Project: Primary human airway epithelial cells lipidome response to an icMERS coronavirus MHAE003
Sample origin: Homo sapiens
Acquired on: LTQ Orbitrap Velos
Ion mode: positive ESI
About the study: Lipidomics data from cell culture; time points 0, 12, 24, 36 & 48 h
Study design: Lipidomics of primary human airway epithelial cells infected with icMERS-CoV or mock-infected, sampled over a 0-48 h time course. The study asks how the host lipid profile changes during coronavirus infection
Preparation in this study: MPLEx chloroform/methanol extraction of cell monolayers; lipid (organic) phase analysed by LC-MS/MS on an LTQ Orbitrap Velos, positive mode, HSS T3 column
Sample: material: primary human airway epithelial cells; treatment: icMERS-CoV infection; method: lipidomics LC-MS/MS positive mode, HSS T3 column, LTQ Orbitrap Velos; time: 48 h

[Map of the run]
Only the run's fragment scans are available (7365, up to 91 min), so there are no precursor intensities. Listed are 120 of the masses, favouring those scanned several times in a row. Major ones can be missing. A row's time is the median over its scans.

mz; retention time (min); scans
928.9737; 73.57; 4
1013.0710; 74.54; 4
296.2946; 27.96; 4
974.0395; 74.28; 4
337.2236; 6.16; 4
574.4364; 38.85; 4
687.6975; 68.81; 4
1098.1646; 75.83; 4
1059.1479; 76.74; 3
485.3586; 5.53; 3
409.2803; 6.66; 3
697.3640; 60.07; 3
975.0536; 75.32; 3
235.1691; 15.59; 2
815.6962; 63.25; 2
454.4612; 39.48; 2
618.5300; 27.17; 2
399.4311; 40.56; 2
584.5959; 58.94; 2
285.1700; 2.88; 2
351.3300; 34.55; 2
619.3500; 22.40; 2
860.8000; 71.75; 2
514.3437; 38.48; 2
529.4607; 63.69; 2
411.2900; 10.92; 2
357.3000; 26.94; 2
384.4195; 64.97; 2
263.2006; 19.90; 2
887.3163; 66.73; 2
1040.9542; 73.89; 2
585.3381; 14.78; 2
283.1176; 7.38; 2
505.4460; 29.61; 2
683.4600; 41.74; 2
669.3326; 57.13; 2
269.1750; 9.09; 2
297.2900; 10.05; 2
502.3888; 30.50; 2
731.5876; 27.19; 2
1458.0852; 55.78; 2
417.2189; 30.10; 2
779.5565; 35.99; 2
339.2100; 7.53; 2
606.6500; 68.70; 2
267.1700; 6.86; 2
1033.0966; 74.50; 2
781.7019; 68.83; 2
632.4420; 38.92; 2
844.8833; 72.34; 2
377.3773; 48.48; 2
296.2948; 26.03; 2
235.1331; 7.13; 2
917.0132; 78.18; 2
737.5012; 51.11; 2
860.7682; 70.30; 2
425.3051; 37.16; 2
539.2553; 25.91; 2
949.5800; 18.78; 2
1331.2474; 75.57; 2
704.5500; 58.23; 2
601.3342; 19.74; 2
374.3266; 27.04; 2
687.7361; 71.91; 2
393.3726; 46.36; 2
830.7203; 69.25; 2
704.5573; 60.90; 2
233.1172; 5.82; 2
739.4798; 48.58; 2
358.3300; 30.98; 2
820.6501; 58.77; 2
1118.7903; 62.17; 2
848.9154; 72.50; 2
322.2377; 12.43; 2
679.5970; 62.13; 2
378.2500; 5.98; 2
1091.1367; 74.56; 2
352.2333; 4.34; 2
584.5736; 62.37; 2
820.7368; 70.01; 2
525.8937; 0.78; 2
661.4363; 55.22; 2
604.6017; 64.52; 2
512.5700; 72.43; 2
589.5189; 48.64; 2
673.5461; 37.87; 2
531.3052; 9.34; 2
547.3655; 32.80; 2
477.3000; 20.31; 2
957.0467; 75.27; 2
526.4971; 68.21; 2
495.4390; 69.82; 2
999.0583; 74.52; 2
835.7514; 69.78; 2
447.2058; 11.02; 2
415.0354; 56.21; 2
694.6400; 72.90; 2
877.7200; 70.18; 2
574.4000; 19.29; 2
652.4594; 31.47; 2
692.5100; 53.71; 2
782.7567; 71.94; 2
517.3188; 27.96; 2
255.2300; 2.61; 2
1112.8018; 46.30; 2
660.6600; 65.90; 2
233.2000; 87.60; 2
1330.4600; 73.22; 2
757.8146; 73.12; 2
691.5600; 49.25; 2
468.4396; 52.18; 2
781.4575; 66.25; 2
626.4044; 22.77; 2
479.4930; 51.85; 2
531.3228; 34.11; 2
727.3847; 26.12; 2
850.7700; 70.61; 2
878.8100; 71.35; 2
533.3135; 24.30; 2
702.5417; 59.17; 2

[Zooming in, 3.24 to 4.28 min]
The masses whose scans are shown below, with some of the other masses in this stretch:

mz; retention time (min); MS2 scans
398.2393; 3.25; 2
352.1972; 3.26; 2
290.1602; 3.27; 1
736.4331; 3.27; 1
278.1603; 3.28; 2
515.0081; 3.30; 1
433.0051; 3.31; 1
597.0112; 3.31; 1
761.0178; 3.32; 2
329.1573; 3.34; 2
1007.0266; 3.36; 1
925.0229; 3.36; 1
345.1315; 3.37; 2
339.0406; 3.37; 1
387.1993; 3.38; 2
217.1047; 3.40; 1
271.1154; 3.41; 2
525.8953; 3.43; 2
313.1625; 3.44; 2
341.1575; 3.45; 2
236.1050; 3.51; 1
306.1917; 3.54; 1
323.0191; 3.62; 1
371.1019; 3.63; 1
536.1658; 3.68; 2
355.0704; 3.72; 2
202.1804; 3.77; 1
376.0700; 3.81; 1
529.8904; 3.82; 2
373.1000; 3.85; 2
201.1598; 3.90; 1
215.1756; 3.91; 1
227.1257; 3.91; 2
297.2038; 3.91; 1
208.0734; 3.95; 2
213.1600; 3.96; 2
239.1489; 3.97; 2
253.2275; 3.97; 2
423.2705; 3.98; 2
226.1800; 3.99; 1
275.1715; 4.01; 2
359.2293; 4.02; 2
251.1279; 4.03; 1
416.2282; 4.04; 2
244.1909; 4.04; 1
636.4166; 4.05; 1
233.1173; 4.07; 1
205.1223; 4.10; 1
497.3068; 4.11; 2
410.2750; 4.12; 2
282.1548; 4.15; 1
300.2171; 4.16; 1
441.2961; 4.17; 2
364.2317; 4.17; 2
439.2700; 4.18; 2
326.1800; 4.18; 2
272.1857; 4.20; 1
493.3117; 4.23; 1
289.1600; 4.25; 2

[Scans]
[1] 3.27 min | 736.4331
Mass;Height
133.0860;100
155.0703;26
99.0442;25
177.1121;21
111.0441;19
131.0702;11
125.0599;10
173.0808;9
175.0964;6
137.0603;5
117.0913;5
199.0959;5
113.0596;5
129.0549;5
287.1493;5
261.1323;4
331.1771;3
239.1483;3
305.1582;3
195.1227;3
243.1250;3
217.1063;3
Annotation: Tentative composition C32H66NO17+. (p = 0.57).
Assigned peaks: 99.0442 C5H7O2+; 111.0441 C6H7O2+; 113.0596 C6H9O2+; 117.0913 C6H13O2+; 125.0599 C7H9O2+; 129.0549 C6H9O3+; 131.0702 C6H11O3+; 133.0860 C6H13O3+; 137.0603 C8H9O2+; 155.0703 C8H11O3+; 173.0808 C8H13O4+; 175.0964 C8H15O4+; 177.1121 C8H17O4+; 199.0959 C10H15O4+; 287.1493 C14H23O6+

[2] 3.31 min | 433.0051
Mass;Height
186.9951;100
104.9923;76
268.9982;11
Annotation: Reads as salt cluster ion (C10H15O10Na6+). (p = 0.87)

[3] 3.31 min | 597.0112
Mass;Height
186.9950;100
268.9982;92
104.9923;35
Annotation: Reads as salt cluster ion (C14H21O14Na8+). (p = 0.94)

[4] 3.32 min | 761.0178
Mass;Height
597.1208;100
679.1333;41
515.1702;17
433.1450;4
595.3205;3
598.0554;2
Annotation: Reads as salt cluster ion (C18H27O18Na10+). A better scan would help confirm this. (p = 0.84)

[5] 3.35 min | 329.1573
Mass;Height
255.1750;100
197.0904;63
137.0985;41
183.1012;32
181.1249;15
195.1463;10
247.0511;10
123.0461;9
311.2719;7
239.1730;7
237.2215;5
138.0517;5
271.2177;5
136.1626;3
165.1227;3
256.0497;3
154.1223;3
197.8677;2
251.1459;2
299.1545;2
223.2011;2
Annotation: Tentative composition C14H26NaO7+. A better scan would help confirm this. Much of the strong signal is not assigned to this ion.

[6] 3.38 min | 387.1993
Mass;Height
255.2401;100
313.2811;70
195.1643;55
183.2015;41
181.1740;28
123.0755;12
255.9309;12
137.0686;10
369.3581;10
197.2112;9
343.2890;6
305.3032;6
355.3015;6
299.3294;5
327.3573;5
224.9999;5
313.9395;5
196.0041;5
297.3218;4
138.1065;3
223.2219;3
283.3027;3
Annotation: Tentative composition C17H32NaO8+. A better scan would help confirm this. Much of the strong signal is not assigned to this ion.

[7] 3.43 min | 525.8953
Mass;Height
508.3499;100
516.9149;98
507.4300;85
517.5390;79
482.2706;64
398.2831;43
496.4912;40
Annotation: Likely inorganic or metal-containing ion. A better scan would help confirm this. (p = 0.78)

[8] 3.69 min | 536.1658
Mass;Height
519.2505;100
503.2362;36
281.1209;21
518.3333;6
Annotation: Likely siloxane background ion. A better scan would help confirm this. (p = 0.93)

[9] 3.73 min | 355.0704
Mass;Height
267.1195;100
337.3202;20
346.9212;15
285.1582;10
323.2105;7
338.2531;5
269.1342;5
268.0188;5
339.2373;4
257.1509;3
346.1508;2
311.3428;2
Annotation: Likely siloxane background ion. A better scan would help confirm this. (p = 0.93)

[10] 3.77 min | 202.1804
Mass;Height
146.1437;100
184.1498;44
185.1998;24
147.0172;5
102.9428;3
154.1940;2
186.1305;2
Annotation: Tentative composition C11H24NO2+. Much of the strong signal is not assigned to this ion.

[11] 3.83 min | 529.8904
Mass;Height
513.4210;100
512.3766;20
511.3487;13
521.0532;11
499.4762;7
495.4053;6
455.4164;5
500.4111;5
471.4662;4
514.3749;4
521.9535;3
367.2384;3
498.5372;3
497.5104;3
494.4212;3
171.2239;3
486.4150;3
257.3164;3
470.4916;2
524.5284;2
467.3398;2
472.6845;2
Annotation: Likely inorganic or metal-containing ion. A better scan would help confirm this. (p = 0.78)

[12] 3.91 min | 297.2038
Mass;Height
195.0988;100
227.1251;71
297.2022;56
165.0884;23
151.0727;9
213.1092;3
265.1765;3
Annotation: Ranked ion formulas (unconfirmed): C15H30NaO4+ 0.09.

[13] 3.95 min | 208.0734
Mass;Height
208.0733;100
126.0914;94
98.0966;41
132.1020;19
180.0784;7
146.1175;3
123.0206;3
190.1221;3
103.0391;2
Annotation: Ranked ion formulas (unconfirmed): C7H15NO4P+ 0.31. Low-mass fragments fit 98.0966 C6H12N+.

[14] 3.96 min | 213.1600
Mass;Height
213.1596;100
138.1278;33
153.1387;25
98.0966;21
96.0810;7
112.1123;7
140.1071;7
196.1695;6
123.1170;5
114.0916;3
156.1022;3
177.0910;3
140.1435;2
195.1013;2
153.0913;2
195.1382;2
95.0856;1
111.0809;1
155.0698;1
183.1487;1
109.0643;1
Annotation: Tentative composition C11H21N2O2+. (p = 0.73).
Assigned peaks: 96.0810 C6H10N+; 98.0966 C6H12N+; 112.1123 C7H14N+; 114.0916 C6H12NO+ (loss of C5H9NO); 123.1170 C9H15+ (loss of C2H6N2O2); 138.1278 C9H16N+ (loss of C2H5NO2); 140.1071 C8H14NO+ (loss of C3H7NO); 140.1435 C9H18N+ (loss of C2H3NO2); 153.0913 C9H13O2+ (loss of C2H8N2); 153.1387 C9H17N2+ (loss of C2H4O2); 156.1022 C8H14NO2+ (loss of C3H7N); 213.1596 precursor

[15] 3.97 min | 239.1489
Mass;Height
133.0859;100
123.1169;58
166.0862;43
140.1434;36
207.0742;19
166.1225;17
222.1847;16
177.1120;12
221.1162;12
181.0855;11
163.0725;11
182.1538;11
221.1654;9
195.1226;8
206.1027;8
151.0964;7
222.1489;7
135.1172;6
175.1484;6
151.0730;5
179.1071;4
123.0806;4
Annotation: [M+H]+ of C10H22O6, probably pentaethylene glycol, OCCOCCOCCOCCOCCO.

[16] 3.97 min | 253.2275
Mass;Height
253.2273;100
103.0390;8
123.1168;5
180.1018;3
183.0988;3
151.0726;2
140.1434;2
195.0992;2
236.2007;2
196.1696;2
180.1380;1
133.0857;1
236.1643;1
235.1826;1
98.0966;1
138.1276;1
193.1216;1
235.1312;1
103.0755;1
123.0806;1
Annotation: Tentative composition C15H29N2O+. A better scan would help confirm this.

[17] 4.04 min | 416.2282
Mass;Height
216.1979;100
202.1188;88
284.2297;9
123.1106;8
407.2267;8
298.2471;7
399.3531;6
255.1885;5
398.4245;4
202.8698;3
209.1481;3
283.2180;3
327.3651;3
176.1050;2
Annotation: Ion formula C20H34NO8+; adduct and structure open. A better scan would help confirm this.

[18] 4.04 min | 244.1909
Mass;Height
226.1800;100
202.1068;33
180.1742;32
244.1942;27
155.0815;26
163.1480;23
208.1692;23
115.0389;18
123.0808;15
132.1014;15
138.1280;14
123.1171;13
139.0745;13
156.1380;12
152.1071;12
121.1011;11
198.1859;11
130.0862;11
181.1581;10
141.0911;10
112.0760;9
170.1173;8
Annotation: Tentatively N-Undecanoylglycine, CCCCCCCCCCC(=O)NCC(=O)O or a related isomer (C13H25NO3, [M+H]+). (p = 0.55).
Assigned peaks: 112.0760 C6H10NO+; 115.0389 C5H7O3+; 121.1011 C9H13+; 123.0808 C8H11O+; 123.1171 C9H15+; 130.0862 C6H12NO2+; 132.1014 C6H14NO2+; 138.1280 C9H16N+; 141.0911 C8H13O2+; 156.1380 C9H18NO+ (loss of C4H8O2); 163.1480 C12H19+; 170.1173 C9H16NO2+ (loss of C4H10O); 180.1742 C12H22N+ (loss of CH2O2 + H2O); 181.1581 C12H21O+ (loss of CH5NO2); 198.1859 C12H24NO+ (loss of CH2O2); 208.1692 C13H22NO+ (loss of 2 H2O); 226.1800 C13H24NO2+ (loss of H2O)

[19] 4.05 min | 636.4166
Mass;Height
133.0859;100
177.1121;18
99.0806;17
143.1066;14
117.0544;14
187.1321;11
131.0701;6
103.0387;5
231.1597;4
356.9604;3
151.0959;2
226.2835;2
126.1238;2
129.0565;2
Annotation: Tentative composition C28H62NO14+. (p = 0.64).
Structure candidates for C28H58O14 [M+NH4]+, most likely first: OCCOCCOCCOCCOCCOCCOCCCCOCCOCCOCCOCCOCCOCCO (in silico) (0.08); OCCOCCOCCOCCOCCOCCCCOCCOCCOCCOCCOCCOCCOCCO (in silico) (0.03); something else (0.89)
Assigned peaks: 99.0806 C6H11O+; 103.0387 C4H7O3+; 117.0544 C5H9O3+; 131.0701 C6H11O3+; 133.0859 C6H13O3+; 143.1066 C8H15O2+; 177.1121 C8H17O4+; 187.1321 C10H19O3+; 231.1597 C12H23O4+

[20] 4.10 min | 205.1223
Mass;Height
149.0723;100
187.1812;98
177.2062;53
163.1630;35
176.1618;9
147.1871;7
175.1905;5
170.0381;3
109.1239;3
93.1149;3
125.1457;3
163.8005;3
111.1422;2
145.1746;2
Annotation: Tentative composition C13H17O2+. A better scan would help confirm this. Much of the strong signal is not assigned to this ion.

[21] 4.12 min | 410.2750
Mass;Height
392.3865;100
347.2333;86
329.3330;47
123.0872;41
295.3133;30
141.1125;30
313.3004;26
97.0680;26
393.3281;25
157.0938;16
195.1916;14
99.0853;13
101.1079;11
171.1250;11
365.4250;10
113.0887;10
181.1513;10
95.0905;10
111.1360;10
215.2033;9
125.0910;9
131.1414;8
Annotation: Tentative composition C19H40NO8+. A better scan would help confirm this. Much of the strong signal is not assigned to this ion.

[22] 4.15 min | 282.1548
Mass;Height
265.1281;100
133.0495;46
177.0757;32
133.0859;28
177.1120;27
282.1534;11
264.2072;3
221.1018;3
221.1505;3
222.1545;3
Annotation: [M+NH4]+ of C11H20O7; best candidate, uncertain: 1,3,6,9,12,15-hexaoxacycloheptadecan-2-one, O=C1OCCOCCOCCOCCOCCO1. (p = 0.69). Class: Organic carbonic acids and derivatives.
Structure candidates for C11H20O7 [M+NH4]+, most likely first: 1,3,6,9,12,15-hexaoxacycloheptadecan-2-one, O=C1OCCOCCOCCOCCOCCO1 (0.69); 1,3,6,9,12,15-hexaoxacycloheptadecan-4-one, O=C1COCCOCCOCCOCCOCO1 (0.03); something else (0.28)
Assigned peaks: 133.0495 C5H9O4+; 133.0859 C6H13O3+; 177.0757 C7H13O5+; 177.1120 C8H17O4+; 265.1281 C11H21O7+ (loss of NH3); 282.1534 precursor

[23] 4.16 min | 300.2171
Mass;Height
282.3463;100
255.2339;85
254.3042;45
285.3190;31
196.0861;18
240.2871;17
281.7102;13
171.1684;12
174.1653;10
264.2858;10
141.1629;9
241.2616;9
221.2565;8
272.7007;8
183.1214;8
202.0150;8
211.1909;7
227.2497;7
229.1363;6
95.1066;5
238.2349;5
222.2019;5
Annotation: Tentative composition C16H30NO4+. A better scan would help confirm this. Much of the strong signal is not assigned to this ion.

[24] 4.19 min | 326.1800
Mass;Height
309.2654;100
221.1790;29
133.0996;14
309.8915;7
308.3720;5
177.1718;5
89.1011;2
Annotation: Ion formula C13H28NO8+; adduct and structure open. A better scan would help confirm this. Much of the strong signal is not assigned to this ion.

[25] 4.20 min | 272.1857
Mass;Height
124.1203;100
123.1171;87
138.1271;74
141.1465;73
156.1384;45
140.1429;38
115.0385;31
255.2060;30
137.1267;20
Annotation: Tentative composition C14H26NO4+. A better scan would help confirm this. (p = 0.68).
Assigned peaks: 115.0385 C5H7O3+; 123.1171 C9H15+; 138.1271 C9H16N+; 140.1429 C9H18N+; 156.1384 C9H18NO+

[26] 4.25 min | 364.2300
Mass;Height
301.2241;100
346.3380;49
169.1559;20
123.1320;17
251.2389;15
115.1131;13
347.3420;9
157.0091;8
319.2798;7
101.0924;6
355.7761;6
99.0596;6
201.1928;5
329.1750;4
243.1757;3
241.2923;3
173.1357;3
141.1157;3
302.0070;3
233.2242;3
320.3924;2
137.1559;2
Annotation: Tentative composition C17H34NO7+. A better scan would help confirm this.

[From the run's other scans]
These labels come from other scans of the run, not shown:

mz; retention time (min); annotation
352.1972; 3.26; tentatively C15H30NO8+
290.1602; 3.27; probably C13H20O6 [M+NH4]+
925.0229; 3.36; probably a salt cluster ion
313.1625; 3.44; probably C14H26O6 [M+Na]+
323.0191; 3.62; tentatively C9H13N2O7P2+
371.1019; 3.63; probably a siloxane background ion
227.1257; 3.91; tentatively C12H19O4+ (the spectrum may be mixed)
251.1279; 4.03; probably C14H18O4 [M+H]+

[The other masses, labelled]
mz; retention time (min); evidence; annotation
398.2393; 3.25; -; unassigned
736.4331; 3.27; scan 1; tentatively C32H66NO17+
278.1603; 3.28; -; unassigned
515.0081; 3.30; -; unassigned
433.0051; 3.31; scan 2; probably a salt cluster ion
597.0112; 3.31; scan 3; probably a salt cluster ion
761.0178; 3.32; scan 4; probably a salt cluster ion
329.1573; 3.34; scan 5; tentatively C14H26NaO7+ (the spectrum may be mixed)
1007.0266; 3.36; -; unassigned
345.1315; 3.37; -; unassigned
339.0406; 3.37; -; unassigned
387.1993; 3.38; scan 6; tentatively C17H32NaO8+ (the spectrum may be mixed)
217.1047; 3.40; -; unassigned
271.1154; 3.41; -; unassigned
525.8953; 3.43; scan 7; probably an inorganic or metal-containing ion
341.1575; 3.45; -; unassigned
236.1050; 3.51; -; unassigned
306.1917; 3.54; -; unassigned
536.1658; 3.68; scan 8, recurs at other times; probably a siloxane background ion (perhaps background, or a peak's tail)
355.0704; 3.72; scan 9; probably a siloxane background ion
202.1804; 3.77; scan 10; tentatively C11H24NO2+ (the spectrum may be mixed)
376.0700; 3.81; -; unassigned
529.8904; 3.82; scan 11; probably an inorganic or metal-containing ion
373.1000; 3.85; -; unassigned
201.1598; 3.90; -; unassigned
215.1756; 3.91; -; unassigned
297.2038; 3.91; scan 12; unassigned
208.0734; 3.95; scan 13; unassigned
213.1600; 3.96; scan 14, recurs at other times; tentatively C11H21N2O2+ (perhaps background, or a peak's tail)
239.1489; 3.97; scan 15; likely pentaethylene glycol, C10H22O6 [M+H]+, usually a lab contaminant
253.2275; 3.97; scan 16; tentatively C15H29N2O+
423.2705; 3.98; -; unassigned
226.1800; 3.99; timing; probably [M+H-H2O]+ of the molecule that gives 244.1909 (tentatively N-Undecanoylglycine or an isomer)
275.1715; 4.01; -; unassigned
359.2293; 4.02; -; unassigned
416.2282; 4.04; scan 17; probably C20H34NO8+
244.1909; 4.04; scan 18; tentatively N-Undecanoylglycine or an isomer, C13H25NO3 [M+H]+
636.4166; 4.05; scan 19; tentatively C28H62NO14+
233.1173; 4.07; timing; probably [M+H-H2O]+ of the molecule that gives 251.1279 (C14H18O4)
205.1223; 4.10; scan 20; tentatively C13H17O2+ (the spectrum may be mixed)
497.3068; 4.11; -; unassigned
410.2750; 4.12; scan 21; tentatively C19H40NO8+ (the spectrum may be mixed)
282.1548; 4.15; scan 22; tentatively 1,3,6,9,12,15-hexaoxacycloheptadecan-2-one, C11H20O7 [M+NH4]+, usually a lab contaminant
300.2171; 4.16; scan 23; tentatively C16H30NO4+ (the spectrum may be mixed)
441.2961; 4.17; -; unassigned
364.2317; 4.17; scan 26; tentatively C17H34NO7+
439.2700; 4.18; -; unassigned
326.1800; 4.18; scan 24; probably C13H28NO8+ (the spectrum may be mixed)
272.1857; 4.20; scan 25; tentatively C14H26NO4+
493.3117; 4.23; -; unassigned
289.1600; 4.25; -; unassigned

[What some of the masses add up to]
- At 4.03 min, 2 masses probably come from one molecule, C14H18O4: 251.1279 [M+H]+ and 233.1173 [M+H-H2O]+.
- At 4.04 min, 2 masses probably come from one molecule, tentatively N-Undecanoylglycine or an isomer (C13H25NO3): 244.1909 [M+H]+ and 226.1800 [M+H-H2O]+.